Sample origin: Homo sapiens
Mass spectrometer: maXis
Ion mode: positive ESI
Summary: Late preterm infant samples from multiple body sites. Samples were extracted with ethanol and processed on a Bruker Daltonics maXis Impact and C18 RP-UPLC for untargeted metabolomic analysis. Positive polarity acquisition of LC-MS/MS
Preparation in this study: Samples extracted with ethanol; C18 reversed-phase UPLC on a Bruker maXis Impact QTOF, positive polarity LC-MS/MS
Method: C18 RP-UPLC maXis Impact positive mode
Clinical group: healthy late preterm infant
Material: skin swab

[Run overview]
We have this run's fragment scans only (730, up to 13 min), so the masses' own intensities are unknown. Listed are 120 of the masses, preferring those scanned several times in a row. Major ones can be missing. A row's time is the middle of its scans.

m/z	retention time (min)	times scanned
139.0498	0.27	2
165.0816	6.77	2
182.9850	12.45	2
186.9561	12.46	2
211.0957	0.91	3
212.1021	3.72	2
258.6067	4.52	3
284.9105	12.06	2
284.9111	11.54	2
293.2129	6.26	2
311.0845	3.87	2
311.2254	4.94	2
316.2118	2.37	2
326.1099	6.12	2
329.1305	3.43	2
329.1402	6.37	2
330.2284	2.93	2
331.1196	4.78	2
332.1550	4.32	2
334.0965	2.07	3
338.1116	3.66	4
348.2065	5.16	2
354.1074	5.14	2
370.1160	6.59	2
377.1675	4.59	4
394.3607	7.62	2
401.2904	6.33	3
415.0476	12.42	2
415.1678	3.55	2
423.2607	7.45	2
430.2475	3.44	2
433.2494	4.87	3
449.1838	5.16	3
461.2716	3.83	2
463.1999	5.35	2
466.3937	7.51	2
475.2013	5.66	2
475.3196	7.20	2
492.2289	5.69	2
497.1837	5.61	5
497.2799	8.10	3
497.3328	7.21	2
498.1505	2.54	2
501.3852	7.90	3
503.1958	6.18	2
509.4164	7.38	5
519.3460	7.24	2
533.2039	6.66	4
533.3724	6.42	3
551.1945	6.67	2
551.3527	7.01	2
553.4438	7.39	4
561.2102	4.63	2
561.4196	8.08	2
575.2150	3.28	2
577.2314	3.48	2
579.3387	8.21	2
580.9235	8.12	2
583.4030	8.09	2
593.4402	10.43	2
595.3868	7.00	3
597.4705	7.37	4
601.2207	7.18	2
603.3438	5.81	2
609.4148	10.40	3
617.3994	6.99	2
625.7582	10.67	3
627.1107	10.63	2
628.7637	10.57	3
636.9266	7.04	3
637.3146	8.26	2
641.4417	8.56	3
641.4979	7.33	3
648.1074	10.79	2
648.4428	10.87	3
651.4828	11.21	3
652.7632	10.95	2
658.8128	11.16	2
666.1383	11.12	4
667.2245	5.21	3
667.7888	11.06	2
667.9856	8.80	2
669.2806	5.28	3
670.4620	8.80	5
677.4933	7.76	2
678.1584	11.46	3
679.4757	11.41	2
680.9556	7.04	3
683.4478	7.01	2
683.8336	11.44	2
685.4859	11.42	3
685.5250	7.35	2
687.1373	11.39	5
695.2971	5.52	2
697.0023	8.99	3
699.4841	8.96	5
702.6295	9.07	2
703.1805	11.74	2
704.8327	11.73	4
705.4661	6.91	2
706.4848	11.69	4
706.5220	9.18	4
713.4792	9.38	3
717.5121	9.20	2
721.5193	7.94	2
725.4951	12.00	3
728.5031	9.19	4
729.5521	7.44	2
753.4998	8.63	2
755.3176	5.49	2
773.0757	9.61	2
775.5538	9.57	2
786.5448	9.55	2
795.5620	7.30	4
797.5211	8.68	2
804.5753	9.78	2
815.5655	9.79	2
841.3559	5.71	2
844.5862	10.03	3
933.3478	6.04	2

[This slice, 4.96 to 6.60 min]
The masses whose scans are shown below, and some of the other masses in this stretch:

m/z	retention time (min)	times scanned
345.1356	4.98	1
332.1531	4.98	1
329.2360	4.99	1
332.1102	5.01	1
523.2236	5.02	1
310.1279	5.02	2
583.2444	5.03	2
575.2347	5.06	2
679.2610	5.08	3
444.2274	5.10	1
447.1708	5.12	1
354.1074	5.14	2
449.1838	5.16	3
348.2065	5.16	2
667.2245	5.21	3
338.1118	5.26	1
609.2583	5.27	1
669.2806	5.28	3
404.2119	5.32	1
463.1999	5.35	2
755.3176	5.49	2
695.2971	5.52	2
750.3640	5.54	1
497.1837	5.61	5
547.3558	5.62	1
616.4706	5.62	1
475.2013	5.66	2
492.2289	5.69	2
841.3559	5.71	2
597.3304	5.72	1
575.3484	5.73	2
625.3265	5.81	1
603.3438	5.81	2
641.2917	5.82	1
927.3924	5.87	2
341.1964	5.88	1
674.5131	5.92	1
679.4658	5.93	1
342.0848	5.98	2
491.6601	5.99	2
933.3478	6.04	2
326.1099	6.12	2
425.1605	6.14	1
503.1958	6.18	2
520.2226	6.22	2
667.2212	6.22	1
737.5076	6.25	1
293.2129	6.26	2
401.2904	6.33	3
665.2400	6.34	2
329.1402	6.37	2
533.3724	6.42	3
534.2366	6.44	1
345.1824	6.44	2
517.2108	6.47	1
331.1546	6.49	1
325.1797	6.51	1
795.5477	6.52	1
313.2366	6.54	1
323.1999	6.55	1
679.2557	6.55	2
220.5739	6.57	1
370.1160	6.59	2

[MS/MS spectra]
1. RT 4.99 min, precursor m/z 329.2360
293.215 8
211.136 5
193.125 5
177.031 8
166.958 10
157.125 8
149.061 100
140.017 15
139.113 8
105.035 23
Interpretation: A weak lead: FA 18:2;O3, C18H32O5, [M+H]+. Confidence 0.54.
Annotated peaks:
- 293.215 = C18H29O3+ (2 H2O lost)
- 211.136 = C12H19O3+ (C6H14O2 lost)
- 149.061 = C9H9O2+
- 139.113 = C9H15O+ (C9H18O4 lost)
- 105.035 = C7H5O+

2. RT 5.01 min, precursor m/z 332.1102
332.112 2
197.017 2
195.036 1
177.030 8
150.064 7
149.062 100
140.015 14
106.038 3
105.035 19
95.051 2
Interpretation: Candidate ion formulas, none certain: C12H18N3O8+, score 0.13. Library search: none.

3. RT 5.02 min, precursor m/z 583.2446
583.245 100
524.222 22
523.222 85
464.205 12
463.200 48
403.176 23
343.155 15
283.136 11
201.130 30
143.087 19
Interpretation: Mass differences fit C2H4O2 to 523.222. Candidate ion formulas, none certain: C26H39N4O9S+, score 0.30. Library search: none.

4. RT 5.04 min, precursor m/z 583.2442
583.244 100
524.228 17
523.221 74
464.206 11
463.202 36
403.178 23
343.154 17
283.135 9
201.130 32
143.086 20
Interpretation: Tentative composition C26H40NaO13+. This scan alone may not settle the call. Confidence 0.69.
Annotated peaks:
- 583.244 = precursor
- 463.202 = C24H31O9+
- 343.154 = C18H24NaO5+
- 283.135 = C18H19O3+
- 201.130 = C14H17O+
- 143.086 = C11H11+

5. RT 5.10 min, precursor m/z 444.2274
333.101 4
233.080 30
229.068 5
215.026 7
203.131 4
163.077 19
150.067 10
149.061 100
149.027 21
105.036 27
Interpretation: Tentative composition C21H34NO9+. This scan alone may not settle the call. Confidence 0.76.
Annotated peaks:
- 233.080 = C13H13O4+
- 229.068 = C17H9O+
- 163.077 = C10H11O2+
- 149.061 = C9H9O2+

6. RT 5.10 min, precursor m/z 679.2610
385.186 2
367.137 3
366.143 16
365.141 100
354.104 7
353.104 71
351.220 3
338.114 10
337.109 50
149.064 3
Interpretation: Candidate ion formulas, none certain: C33H43O15+, score 0.52. Top candidate: [M+H]+ of C33H42O15. Under C33H43O15+: peaks explained: 353.104 C20H17O6+, 337.109 C20H17O5+. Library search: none.

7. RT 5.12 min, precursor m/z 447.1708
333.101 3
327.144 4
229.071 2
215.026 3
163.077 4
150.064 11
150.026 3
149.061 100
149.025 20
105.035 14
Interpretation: Tentative composition C23H27O9+. Another ion of the same compound would help confirm this. Confidence 0.84.
Annotated peaks:
- 149.061 = C9H9O2+
- 149.025 = C8H5O3+
- 105.035 = C7H5O+

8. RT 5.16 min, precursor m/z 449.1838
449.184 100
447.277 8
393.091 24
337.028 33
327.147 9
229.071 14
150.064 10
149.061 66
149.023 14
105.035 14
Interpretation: Tentative composition C21H30NaO9+. This scan alone may not settle the call. Confidence 0.74.
Annotated peaks:
- 449.184 = precursor
- 327.147 = C16H23O7+ (C5H7NaO2 lost)
- 149.061 = C9H9O2+
- 105.035 = C7H5O+

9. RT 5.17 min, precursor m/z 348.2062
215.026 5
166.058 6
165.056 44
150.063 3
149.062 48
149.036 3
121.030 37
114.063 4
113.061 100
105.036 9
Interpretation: [M+NH4]+ of C16H26O7; best candidate, uncertain: Tetraethylene glycol dimethacrylate, C=C(C)C(=O)OCCOCCOCCOCCOC(=O)C(=C)C. This scan alone may not settle the call. Confidence 0.68.
Structure candidates for C16H26O7 [M+NH4]+, most likely first:
- 0.68 Tetraethylene glycol dimethacrylate, C=C(C)C(=O)OCCOCCOCCOCCOC(=O)C(=C)C
- 0.32 not listed
Annotated peaks:
- 165.056 = C9H9O3+
- 121.030 = C7H5O2+
- 113.061 = C6H9O2+

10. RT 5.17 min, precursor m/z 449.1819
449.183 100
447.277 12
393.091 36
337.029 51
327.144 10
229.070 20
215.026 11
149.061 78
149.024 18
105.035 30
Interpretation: Tentative composition C21H30NaO9+. This scan alone may not settle the call. Confidence 0.79.
Annotated peaks:
- 449.183 = precursor
- 149.061 = C9H9O2+
- 149.024 = C8H5O3+
- 105.035 = C7H5O+

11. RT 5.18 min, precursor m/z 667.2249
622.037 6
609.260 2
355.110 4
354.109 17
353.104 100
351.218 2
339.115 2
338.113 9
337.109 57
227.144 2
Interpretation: Candidate ion formulas, none certain: C31H39O16+, score 0.65. Top candidate: [M+H]+ of C31H38O16. Under C31H39O16+: assigned ions: 353.104 C20H17O6+, 337.109 C20H17O5+. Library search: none.

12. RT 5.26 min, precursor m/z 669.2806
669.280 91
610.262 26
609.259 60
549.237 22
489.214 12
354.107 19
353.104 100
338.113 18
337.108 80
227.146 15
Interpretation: Tentative composition C30H46NaO15+. Confidence 0.69.
Annotated peaks:
- 669.280 = precursor
- 489.214 = C24H34NaO9+ (C6H12O6 lost)
- 227.146 = C16H19O+

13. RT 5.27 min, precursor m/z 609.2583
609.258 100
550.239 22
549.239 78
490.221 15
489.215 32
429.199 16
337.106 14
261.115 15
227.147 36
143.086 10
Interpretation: Ion C28H42NaO13+, likely [M+Na]+ of C28H42O13; structure open. This scan alone may not settle the call. Confidence 0.87.
Annotated peaks:
- 609.258 = precursor
- 549.239 = C28H37O11+
- 429.199 = C17H33O12+ (C11H9NaO lost)
- 261.115 = C15H17O4+
- 143.086 = C11H11+

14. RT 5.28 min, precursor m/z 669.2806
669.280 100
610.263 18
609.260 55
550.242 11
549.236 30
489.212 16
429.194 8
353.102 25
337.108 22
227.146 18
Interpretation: Tentative composition C30H46NaO15+. This scan alone may not settle the call. Confidence 0.70.
Annotated peaks:
- 669.280 = precursor
- 489.212 = C24H34NaO9+ (C6H12O6 lost)
- 429.194 = C17H33O12+
- 227.146 = C16H19O+

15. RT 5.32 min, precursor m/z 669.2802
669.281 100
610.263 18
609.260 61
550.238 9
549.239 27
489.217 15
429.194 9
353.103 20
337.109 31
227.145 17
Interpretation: Tentative composition C30H46NaO15+. This scan alone may not settle the call. Confidence 0.69.
Annotated peaks:
- 669.281 = precursor
- 549.239 = C28H37O11+
- 489.217 = C19H37O14+ (C11H9NaO lost)
- 227.145 = C16H19O+

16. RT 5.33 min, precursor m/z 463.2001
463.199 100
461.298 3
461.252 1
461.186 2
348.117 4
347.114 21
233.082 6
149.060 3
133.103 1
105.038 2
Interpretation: Ion C22H32NaO9+, likely [M+Na]+ of C22H32O9; structure open. This scan alone may not settle the call. Confidence 0.71.
Annotated peaks:
- 463.199 = precursor
- 347.114 = C16H20NaO7+ (C6H12O2 lost)
- 149.060 = C9H9O2+
- 133.103 = C10H13+

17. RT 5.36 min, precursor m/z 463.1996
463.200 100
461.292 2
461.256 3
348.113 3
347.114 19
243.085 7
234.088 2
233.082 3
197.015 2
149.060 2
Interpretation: Tentative composition C22H32NaO9+. Confidence 0.62.
Annotated peaks:
- 463.200 = precursor
- 347.114 = C16H20NaO7+ (C6H12O2 lost)
- 233.082 = C13H13O4+
- 149.060 = C9H9O2+

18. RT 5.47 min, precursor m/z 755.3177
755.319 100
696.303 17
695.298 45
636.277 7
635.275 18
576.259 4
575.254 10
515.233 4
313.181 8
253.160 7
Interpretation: Tentative composition C34H52NaO17+. Confidence 0.67.
Annotated peaks:
- 755.319 = precursor
- 695.298 = C34H47O15+

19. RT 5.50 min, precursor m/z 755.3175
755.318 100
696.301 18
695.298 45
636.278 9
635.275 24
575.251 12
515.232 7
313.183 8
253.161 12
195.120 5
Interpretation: Tentative composition C34H52NaO17+. Confidence 0.67.
Annotated peaks:
- 755.318 = precursor
- 695.298 = C34H47O15+
- 253.161 = C18H21O+

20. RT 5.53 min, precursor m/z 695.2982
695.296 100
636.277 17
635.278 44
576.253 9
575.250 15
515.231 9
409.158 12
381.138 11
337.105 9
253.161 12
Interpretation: Tentative composition C32H48NaO15+. This scan alone may not settle the call. Confidence 0.69.
Annotated peaks:
- 695.296 = precursor
- 635.278 = C32H43O13+
- 253.161 = C18H21O+

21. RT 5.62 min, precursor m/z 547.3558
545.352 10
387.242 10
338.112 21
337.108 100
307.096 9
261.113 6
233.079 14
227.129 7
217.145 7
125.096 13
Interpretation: Candidate ion formulas, none certain: C34H47N2O4+, score 0.09. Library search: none.

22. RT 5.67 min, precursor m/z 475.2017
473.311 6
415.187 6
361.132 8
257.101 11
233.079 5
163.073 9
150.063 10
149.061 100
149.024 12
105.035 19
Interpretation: Ion C25H31O9+, likely [M+H]+ of C25H30O9; structure open. Another ion of the same compound would help confirm this. Confidence 0.83.
Annotated peaks:
- 361.132 = C19H21O7+ (C6H10O2 lost)
- 257.101 = C12H17O6+
- 233.079 = C13H13O4+
- 149.061 = C9H9O2+
- 149.024 = C8H5O3+
- 105.035 = C7H5O+

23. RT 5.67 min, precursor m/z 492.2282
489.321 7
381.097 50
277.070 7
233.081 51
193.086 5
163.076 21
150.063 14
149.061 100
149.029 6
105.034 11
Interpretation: Comes out with scan 22, and together they fit one molecule, C25H30O9, as [M+H]+ there and [M+NH4]+ here. That would make the ion C25H34NO9+.
Annotated peaks:
- 277.070 = C14H13O6+
- 233.081 = C13H13O4+
- 193.086 = C11H13O3+
- 163.076 = C10H11O2+
- 149.061 = C9H9O2+
- 105.034 = C7H5O+

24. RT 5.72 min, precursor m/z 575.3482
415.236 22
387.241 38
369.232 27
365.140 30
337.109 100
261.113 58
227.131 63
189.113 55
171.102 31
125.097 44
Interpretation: Tentative composition C29H51O11+. This scan alone may not settle the call. Confidence 0.69.
Annotated peaks:
- 415.236 = C21H35O8+ (C8H16O3 lost)
- 387.241 = C20H35O7+ (C9H16O4 lost)
- 369.232 = C20H33O6+
- 261.113 = C15H17O4+
- 227.131 = C12H19O4+
- 189.113 = C9H17O4+
- 171.102 = C9H15O3+
- 125.097 = C8H13O+

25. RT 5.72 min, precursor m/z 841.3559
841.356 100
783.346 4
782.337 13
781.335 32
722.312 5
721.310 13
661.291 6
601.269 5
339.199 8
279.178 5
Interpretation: Mass differences fit C2H4O2 to 781.335, C6H12O6 to 661.291. No formula scored well. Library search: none.

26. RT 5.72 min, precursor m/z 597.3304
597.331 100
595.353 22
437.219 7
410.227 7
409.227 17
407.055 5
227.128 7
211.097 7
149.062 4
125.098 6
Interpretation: Tentative composition C29H50NaO11+. Confidence 0.63.
Annotated peaks:
- 597.331 = precursor
- 437.219 = C21H34NaO8+ (C8H16O3 lost)
- 409.227 = C22H33O7+
- 211.097 = C11H15O4+
- 149.062 = C9H9O2+
- 125.098 = C8H13O+

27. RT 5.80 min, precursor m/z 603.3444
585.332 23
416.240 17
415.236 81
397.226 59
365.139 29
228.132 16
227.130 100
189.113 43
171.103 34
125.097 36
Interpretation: Tentative composition C30H51O12+.
Annotated peaks:
- 585.332 = C30H49O11+ (H2O lost)
- 415.236 = C21H35O8+ (C9H16O4 lost)
- 397.226 = C21H33O7+
- 227.130 = C12H19O4+
- 189.113 = C9H17O4+
- 171.103 = C9H15O3+
- 125.097 = C8H13O+

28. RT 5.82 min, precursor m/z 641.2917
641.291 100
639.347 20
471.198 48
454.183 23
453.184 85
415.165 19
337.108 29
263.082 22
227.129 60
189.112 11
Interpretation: Candidate ion formulas, none certain: C28H50O14P+, score 0.15. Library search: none.

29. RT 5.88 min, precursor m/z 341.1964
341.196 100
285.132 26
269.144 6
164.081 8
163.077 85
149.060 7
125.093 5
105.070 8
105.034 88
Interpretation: Mass differences fit C4H8 to 285.132. Candidate ion formulas, none certain: C19H25N4O2+, score 0.39. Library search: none.

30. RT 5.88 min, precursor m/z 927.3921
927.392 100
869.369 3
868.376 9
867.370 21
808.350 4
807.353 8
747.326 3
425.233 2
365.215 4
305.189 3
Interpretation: Mass differences fit C2H4O2 to 867.370, C6H12O6 to 747.326. No formula scored well. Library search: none.

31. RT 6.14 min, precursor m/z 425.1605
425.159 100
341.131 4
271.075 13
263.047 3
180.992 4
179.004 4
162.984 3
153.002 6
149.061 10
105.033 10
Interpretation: Candidate ion formulas, none certain: C16H29N2O9S+, score 0.13. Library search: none.

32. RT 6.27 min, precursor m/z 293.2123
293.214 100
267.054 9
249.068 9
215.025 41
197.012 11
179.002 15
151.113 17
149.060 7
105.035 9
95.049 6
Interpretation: Tentative composition C18H29O3+. This scan alone may not settle the call.

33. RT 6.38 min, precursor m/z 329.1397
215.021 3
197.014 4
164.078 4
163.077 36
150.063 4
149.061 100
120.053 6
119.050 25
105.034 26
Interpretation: [M+H]+ of C19H20O5; best candidate, uncertain: 2-(2-benzoyloxyethoxy)ethyl 4-methylbenzoate, Cc1ccc(C(=O)OCCOCCOC(=O)c2ccccc2)cc1. Confidence 0.61.
Structure candidates for C19H20O5 [M+H]+, most likely first:
- 0.61 2-(2-benzoyloxyethoxy)ethyl 4-methylbenzoate, Cc1ccc(C(=O)OCCOCCOC(=O)c2ccccc2)cc1
- 0.39 not listed
Annotated peaks:
- 163.077 = C10H11O2+ (C9H10O3 lost)
- 149.061 = C9H9O2+ (C10H12O3 lost)
- 119.050 = C8H7O+
- 105.034 = C7H5O+

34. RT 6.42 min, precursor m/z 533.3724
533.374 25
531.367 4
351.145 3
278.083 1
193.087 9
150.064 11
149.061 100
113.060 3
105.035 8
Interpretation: Tentative composition C26H54NaO9+. Another ion of the same compound would help confirm this. Confidence 0.52.
Annotated peaks:
- 193.087 = C11H13O3+
- 149.061 = C9H9O2+
- 105.035 = C7H5O+

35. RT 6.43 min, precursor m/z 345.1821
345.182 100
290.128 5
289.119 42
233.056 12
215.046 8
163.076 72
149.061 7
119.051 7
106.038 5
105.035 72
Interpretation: Ion C15H31NaO5P+, likely [M+Na]+ of C15H31O5P; structure open. Confidence 0.71. Class: Organic phosphonic acids and derivatives. This scan alone may not settle the call.
Structure candidates for C15H31O5P [M+Na]+, most likely first:
- 0.33 butyl 3-dibutoxyphosphorylpropanoate, CCCCOC(=O)CCP(=O)(OCCCC)OCCCC
- 0.05 butyl 2-dibutoxyphosphorylpropanoate, CCCCOC(=O)C(C)P(=O)(OCCCC)OCCCC
- 0.62 not listed
Annotated peaks:
- 345.182 = precursor
- 289.119 = C11H23NaO5P+ (C4H8 lost)
- 233.056 = C7H15NaO5P+ (C8H16 lost)
- 215.046 = C7H13NaO4P+ (C8H18O lost)
- 163.076 = C10H11O2+
- 149.061 = C9H9O2+
- 105.035 = C7H5O+

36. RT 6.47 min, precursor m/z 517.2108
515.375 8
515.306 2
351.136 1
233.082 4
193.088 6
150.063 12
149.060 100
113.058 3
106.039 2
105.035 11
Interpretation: Tentative composition C27H33O10+. Another ion of the same compound would help confirm this. Confidence 0.84.
Annotated peaks:
- 193.088 = C11H13O3+
- 149.060 = C9H9O2+
- 105.035 = C7H5O+

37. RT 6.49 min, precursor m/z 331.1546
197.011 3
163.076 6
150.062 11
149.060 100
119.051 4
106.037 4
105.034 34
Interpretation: Tentative composition C19H23O5+. The call may need more than this one scan. Confidence 0.61.
Annotated peaks:
- 163.076 = C10H11O2+ (C9H12O3 lost)
- 149.060 = C9H9O2+ (C10H14O3 lost)
- 105.034 = C7H5O+

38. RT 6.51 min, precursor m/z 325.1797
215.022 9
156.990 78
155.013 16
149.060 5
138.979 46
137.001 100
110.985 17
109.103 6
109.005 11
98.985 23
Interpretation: Ion C14H30O6P+, likely [M+H]+ of C14H29O6P; structure open. Confidence 0.75.
Structure candidates for C14H29O6P [M+H]+, most likely first:
- 0.10 CCCCOC(=O)COP(=O)(OCCCC)OCCCC (in silico)
- 0.90 not listed
Annotated peaks:
- 156.990 = C2H6O6P+ (C12H24 lost)
- 149.060 = C9H9O2+
- 138.979 = C2H4O5P+ (C12H26O lost)
- 137.001 = C3H6O4P+ (C11H24O2 lost)
- 110.985 = CH4O4P+
- 109.103 = C8H13+
- 109.005 = C2H6O3P+
- 98.985 = H4O4P+

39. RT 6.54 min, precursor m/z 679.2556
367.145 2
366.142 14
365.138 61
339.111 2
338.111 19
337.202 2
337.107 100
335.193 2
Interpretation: Tentative composition C38H40NaO10+. Another ion of the same compound would help confirm this. Confidence 0.58.

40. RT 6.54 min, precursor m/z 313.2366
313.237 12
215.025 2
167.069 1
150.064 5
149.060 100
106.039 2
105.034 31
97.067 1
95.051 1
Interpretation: Tentative composition C18H33O4+. The call may need more than this one scan. Confidence 0.59.
Annotated peaks:
- 313.237 = precursor
- 149.060 = C9H9O2+
- 105.034 = C7H5O+

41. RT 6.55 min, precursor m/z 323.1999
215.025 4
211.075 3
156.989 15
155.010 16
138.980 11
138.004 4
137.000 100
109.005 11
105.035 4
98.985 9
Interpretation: Ion C15H32O5P+, likely [M+H]+ of C15H31O5P; structure open. Confidence 0.78. Class: Organic phosphonic acids and derivatives.
Structure candidates for C15H31O5P [M+H]+, most likely first:
- 0.49 butyl 3-dibutoxyphosphorylpropanoate, CCCCOC(=O)CCP(=O)(OCCCC)OCCCC
- 0.51 not listed
Annotated peaks:
- 155.010 = C3H8O5P+ (C12H24 lost)
- 138.980 = C2H4O5P+ (C13H28 lost)
- 137.000 = C3H6O4P+ (C12H26O lost)
- 109.005 = C2H6O3P+
- 105.035 = C7H5O+
- 98.985 = H4O4P+

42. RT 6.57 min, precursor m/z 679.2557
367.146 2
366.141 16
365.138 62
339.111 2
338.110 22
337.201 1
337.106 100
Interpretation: Tentative composition C38H40NaO10+. Another ion of the same compound would help confirm this. Confidence 0.70.

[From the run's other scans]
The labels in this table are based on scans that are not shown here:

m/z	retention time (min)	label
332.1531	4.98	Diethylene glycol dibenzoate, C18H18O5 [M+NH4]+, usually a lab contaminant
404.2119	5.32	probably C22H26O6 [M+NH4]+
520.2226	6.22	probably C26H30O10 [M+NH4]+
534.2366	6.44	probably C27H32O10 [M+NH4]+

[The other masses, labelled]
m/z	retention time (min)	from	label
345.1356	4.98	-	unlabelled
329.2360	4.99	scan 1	tentatively FA 18:2;O3, C18H32O5 [M+H]+
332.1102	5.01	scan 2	unlabelled
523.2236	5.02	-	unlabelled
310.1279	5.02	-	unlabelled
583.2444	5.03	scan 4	tentatively C26H40NaO13+
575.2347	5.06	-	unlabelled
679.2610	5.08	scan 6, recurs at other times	unlabelled (perhaps background, or a peak's tail)
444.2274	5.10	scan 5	tentatively C21H34NO9+
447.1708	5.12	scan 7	tentatively C23H27O9+
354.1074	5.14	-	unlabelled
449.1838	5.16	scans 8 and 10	tentatively C21H30NaO9+
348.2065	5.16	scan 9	tentatively Tetraethylene glycol dimethacrylate, C16H26O7 [M+NH4]+, usually a lab contaminant
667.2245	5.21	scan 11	unlabelled
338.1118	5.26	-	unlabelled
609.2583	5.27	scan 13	probably C28H42O13 [M+Na]+
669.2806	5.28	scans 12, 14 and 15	tentatively C30H46NaO15+
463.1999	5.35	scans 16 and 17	probably C22H32O9 [M+Na]+
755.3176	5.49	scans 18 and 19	tentatively C34H52NaO17+
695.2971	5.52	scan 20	tentatively C32H48NaO15+
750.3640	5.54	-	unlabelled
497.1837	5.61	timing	probably [M+Na]+ of the molecule that gives 475.2013 (C25H30O9)
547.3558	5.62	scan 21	unlabelled
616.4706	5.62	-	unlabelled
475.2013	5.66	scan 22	probably C25H30O9 [M+H]+
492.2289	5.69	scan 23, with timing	probably [M+NH4]+ of the molecule that gives 475.2013 (C25H30O9)
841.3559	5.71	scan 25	unlabelled
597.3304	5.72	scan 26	tentatively C29H50NaO11+
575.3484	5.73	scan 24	tentatively C29H51O11+
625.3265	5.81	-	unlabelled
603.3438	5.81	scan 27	tentatively C30H51O12+
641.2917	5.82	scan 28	unlabelled
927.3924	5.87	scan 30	unlabelled
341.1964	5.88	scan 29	unlabelled
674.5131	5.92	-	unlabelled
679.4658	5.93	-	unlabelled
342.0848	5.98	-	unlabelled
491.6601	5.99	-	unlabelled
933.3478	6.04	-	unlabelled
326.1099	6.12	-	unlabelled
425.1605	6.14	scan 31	unlabelled
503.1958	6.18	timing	probably [M+H]+ of the molecule that gives 520.2226 (C26H30O10)
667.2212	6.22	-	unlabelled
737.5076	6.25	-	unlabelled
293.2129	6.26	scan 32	tentatively C18H29O3+
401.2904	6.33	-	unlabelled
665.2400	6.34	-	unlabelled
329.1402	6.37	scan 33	tentatively 2-(2-benzoyloxyethoxy)ethyl 4-methylbenzoate, C19H20O5 [M+H]+, usually a lab contaminant
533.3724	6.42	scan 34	tentatively C26H54NaO9+
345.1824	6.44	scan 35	probably C15H31O5P [M+Na]+
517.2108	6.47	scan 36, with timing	probably [M+H]+ of the molecule that gives 534.2366 (C27H32O10)
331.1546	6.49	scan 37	tentatively C19H23O5+
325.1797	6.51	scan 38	probably C14H29O6P [M+H]+
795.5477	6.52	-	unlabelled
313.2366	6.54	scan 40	tentatively C18H33O4+
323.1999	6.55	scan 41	probably C15H31O5P [M+H]+
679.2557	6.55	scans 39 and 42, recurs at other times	tentatively C38H40NaO10+ (perhaps background, or a peak's tail)
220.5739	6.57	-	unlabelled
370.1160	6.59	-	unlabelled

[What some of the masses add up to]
- At 5.66 min, 3 masses probably come from one molecule, C25H30O9: 475.2013 [M+H]+, 497.1837 [M+Na]+ and 492.2289 [M+NH4]+.
- At 6.22 min, 2 masses probably come from one molecule, C26H30O10: 520.2226 [M+NH4]+ and 503.1958 [M+H]+.
- At 6.44 min, 2 masses probably come from one molecule, C27H32O10: 534.2366 [M+NH4]+ and 517.2108 [M+H]+.